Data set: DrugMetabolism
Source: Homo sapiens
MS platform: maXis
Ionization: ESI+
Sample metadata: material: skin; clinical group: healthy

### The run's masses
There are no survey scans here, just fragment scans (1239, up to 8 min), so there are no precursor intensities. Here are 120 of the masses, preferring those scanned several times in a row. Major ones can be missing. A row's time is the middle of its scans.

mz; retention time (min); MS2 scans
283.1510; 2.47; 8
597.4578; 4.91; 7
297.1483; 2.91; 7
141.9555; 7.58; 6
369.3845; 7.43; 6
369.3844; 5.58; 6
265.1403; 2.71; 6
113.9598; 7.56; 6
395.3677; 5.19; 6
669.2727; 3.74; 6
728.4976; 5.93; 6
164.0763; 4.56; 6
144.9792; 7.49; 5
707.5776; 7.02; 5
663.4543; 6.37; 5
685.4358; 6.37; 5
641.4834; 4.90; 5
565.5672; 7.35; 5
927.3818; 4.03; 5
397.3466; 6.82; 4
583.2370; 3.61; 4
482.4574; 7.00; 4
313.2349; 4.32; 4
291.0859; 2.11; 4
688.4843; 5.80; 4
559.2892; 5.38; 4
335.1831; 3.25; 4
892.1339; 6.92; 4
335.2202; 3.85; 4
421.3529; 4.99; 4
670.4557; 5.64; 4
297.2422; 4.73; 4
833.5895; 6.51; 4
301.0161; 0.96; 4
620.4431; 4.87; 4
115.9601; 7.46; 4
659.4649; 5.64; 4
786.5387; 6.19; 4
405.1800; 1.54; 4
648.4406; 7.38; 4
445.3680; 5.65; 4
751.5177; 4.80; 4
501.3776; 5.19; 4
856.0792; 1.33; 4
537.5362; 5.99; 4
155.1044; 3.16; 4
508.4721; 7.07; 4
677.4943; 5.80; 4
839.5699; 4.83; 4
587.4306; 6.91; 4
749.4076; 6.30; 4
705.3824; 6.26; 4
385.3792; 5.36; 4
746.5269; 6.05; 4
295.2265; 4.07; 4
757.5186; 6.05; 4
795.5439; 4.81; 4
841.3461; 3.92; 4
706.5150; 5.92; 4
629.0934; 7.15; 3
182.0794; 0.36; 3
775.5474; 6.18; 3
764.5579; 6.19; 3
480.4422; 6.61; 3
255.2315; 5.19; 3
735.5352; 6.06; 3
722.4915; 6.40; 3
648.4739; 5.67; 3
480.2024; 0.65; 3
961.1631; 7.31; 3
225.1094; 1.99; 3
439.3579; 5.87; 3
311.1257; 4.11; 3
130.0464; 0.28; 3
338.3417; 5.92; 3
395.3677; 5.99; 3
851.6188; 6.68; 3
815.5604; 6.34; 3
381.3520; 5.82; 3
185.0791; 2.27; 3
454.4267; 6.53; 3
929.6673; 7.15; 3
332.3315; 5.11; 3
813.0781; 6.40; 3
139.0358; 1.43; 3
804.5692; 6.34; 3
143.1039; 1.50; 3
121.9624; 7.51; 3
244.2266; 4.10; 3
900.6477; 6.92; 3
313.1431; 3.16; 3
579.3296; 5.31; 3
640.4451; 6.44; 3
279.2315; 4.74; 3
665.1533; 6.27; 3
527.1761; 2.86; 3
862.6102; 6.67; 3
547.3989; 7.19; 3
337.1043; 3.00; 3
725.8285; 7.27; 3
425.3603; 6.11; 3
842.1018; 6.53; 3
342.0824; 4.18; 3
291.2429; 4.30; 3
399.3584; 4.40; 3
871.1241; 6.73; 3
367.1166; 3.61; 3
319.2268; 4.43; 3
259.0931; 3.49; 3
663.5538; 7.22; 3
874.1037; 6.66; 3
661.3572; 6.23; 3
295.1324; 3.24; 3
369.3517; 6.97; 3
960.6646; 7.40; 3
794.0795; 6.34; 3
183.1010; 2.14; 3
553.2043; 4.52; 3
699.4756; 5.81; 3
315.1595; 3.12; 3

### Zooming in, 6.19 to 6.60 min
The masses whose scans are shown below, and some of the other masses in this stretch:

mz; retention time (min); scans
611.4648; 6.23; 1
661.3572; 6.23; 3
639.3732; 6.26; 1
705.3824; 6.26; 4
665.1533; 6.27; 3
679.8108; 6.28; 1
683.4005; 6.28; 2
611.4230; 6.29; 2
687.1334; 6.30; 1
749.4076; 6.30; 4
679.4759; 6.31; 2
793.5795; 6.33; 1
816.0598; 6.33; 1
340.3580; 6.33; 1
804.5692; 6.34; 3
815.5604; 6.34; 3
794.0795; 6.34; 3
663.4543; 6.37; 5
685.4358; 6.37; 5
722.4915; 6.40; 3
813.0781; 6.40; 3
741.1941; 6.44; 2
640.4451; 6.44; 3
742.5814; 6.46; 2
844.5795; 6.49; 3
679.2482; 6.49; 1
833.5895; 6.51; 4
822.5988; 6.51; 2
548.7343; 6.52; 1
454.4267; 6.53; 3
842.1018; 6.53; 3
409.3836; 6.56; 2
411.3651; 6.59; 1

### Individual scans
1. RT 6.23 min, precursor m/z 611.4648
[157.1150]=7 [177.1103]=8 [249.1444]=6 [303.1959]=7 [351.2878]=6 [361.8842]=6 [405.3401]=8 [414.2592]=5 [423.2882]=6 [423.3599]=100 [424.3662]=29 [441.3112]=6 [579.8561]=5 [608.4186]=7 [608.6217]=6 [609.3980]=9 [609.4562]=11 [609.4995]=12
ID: Ion C39H63O5+, likely [M+H]+ of C39H62O5; structure open. Estimated probability 0.81. Likely class: Prenol lipids. A better scan would help confirm this.
Assigned peaks:
423.3599 C30H47O+
423.2882 C28H39O3+
351.2878 C22H39O3+
303.1959 C19H27O3+

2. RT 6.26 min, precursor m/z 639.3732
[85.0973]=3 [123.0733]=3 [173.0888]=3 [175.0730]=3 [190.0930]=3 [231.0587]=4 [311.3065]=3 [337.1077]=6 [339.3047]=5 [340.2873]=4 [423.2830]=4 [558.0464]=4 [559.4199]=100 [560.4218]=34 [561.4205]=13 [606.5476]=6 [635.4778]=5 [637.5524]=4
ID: Ion C29H60NaO11S+, likely [M+Na]+ of C29H60O11S; structure open. A better scan would help confirm this. Estimated probability 0.75.
Assigned peaks:
559.4199 C29H60NaO8+ (loss of SO3)
Ranked candidates for C29H60O11S [M+Na]+:
CCCCCCCCCCCCCCCOCCOCCOCCOCCOCCOCCOCCOS(=O)(=O)O (in silico), p=0.14
other, p=0.86

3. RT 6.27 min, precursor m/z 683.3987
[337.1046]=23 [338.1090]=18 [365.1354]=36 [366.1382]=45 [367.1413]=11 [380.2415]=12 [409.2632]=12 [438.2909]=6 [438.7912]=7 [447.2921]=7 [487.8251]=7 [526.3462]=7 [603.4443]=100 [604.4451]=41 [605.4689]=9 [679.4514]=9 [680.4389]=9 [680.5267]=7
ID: Best ion formula, uncertain: C31H64NaO12S+. A better scan would help confirm this.

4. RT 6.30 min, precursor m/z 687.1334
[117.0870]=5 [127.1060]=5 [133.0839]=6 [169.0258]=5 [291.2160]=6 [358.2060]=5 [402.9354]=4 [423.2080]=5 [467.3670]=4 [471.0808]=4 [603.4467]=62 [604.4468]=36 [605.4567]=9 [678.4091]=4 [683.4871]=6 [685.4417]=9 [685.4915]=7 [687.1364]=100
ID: Unassigned.

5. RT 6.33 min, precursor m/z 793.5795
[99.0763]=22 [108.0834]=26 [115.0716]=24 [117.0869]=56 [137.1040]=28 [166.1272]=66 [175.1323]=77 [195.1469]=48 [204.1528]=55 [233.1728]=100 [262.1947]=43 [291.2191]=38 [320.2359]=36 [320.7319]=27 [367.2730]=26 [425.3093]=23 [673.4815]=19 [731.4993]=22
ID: Best ion formula, uncertain: C44H83NaO8P+. This ion alone may not settle the call.

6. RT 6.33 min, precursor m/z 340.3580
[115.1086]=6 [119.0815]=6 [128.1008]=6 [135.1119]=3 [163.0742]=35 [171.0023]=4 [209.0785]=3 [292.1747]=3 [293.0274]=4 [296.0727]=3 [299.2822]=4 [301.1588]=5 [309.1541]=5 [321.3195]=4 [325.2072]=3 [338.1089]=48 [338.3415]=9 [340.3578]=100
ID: Best ion formula, uncertain: C22H46NO+. A better scan would help confirm this.

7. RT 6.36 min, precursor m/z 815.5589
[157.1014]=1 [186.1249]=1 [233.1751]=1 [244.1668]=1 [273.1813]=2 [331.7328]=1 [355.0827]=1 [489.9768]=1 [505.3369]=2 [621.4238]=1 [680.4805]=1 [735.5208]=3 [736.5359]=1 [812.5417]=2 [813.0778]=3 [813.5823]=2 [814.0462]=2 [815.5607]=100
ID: Best ion formula, uncertain: C46H81NaO8P+. This ion alone may not settle the call. Estimated probability 0.75.
Assigned peaks:
815.5607 C46H81NaO8P+ precursor
233.1751 C12H25O4+
157.1014 C12H13+

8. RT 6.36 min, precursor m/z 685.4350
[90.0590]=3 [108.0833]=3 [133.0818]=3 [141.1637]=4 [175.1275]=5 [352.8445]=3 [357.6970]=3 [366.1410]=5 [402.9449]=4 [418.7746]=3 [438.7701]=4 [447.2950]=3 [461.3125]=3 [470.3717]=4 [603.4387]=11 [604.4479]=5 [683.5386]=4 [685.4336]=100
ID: Composition C42H63NaO4P+; not identified further. This ion alone may not settle the call.

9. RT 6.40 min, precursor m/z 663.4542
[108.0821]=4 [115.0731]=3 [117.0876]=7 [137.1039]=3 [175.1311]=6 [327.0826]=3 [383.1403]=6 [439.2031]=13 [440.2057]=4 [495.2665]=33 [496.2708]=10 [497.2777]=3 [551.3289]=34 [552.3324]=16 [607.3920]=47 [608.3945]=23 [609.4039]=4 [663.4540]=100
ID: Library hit: Tris(2,4-di-tert-butylphenyl)phosphate; C42H63O4P; [M+H]+; CC(C)(C)c1ccc(OP(=O)(Oc2ccc(C(C)(C)C)cc2C(C)(C)C)Oc2ccc(C(C)(C)C)cc2C(C)(C)C)c(C(C)(C)C)c1.
Assigned peaks:
663.4540 C42H64O4P+ precursor
609.4039 C38H58O4P+ (loss of C4H6)
607.3920 C38H56O4P+ (loss of C4H8)
551.3289 C34H48O4P+
497.2777 C30H42O4P+
495.2665 C30H40O4P+
439.2031 C26H32O4P+
383.1403 C22H24O4P+

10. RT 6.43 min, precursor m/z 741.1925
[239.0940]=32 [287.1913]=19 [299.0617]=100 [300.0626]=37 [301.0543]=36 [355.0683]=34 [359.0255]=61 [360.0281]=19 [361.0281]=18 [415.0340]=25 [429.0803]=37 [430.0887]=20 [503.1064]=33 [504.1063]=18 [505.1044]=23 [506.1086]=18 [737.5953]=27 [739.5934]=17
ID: Reads as siloxane background ion. A better scan would help confirm this. Estimated probability 0.92.

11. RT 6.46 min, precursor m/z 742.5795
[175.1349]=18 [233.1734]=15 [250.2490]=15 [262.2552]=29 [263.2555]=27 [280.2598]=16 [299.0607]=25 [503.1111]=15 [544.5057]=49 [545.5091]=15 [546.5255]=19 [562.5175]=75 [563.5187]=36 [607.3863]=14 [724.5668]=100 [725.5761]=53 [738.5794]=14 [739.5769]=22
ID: Ion C42H80NO9+, likely [M+H]+ of C42H79NO9; structure open. Estimated probability 0.75.
Assigned peaks:
724.5668 C42H78NO8+ (loss of H2O)
562.5175 C36H68NO3+
546.5255 C36H68NO2+
544.5057 C36H66NO2+
280.2598 C18H34NO+
233.1734 C12H25O4+

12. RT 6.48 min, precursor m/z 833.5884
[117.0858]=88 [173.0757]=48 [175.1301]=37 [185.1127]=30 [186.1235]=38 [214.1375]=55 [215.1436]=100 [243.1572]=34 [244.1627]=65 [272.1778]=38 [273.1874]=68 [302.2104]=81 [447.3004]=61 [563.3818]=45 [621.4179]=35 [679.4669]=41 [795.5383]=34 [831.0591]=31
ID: Tentatively the lipid PC 40:7 (C48H82NO8P, [M+H]+). What was isolated is the M+1 isotope of that ion. Estimated probability 0.57.

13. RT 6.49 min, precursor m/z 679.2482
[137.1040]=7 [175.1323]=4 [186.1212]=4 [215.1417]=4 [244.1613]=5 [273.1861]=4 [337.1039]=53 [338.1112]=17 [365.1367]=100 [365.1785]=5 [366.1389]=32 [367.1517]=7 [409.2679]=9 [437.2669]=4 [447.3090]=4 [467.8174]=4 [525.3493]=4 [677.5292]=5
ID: Unknown.

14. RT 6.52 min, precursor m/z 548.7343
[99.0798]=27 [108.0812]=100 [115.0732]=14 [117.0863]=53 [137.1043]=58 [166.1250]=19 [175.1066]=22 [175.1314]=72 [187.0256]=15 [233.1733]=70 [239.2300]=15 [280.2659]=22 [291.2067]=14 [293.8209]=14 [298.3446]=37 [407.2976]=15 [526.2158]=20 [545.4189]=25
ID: Small ions: 108.0812 C7H10N+.

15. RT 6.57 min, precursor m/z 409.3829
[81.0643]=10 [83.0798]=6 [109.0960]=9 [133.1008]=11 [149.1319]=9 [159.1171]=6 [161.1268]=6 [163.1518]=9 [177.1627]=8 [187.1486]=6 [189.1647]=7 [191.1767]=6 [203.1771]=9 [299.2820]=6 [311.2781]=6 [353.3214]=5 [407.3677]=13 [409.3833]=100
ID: Best ion formula, uncertain: C30H49+. A better scan would help confirm this.

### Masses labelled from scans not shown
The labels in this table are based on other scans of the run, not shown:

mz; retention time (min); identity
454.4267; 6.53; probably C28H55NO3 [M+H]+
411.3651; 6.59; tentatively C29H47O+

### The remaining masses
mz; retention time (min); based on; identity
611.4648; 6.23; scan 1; probably C39H62O5 [M+H]+
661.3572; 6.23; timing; probably [M+2Na-H]+ of the molecule that gives 639.3732 (C29H60O11S)
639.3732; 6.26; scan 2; probably C29H60O11S [M+Na]+
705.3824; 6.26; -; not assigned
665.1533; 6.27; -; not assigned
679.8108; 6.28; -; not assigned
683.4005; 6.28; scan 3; tentatively C31H64NaO12S+
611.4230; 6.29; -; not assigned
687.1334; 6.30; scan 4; not assigned
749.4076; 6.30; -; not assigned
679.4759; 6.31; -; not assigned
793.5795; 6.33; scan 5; tentatively C44H83NaO8P+
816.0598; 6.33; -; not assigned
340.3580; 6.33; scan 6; tentatively C22H46NO+
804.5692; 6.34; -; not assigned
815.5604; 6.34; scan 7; tentatively C46H81NaO8P+
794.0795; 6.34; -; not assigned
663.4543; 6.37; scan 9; putatively Tris(2,4-di-tert-butylphenyl)phosphate, C42H63O4P [M+H]+, usually a lab contaminant
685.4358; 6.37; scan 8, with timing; probably [M+Na]+ of the molecule that gives 663.4543 (putatively Tris(2,4-di-tert-butylphenyl)phosphate), usually a lab contaminant
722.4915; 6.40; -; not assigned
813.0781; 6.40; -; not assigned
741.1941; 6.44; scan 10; probably a siloxane background ion
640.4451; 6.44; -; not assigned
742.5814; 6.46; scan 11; probably C42H79NO9 [M+H]+
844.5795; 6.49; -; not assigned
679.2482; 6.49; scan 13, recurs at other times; not assigned (perhaps background, or a peak's tail)
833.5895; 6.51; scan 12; perhaps an isotope peak of C48H83NO8P+
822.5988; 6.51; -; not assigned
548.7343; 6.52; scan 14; not assigned
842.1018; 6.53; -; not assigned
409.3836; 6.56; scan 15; tentatively C30H49+

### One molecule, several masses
- At 6.26 min, 2 masses probably come from one molecule, C29H60O11S: 639.3732 [M+Na]+ and 661.3572 [M+2Na-H]+.
- At 6.37 min, 2 masses probably come from one molecule, putatively Tris(2,4-di-tert-butylphenyl)phosphate (C42H63O4P), usually a lab contaminant: 663.4543 [M+H]+ and 685.4358 [M+Na]+.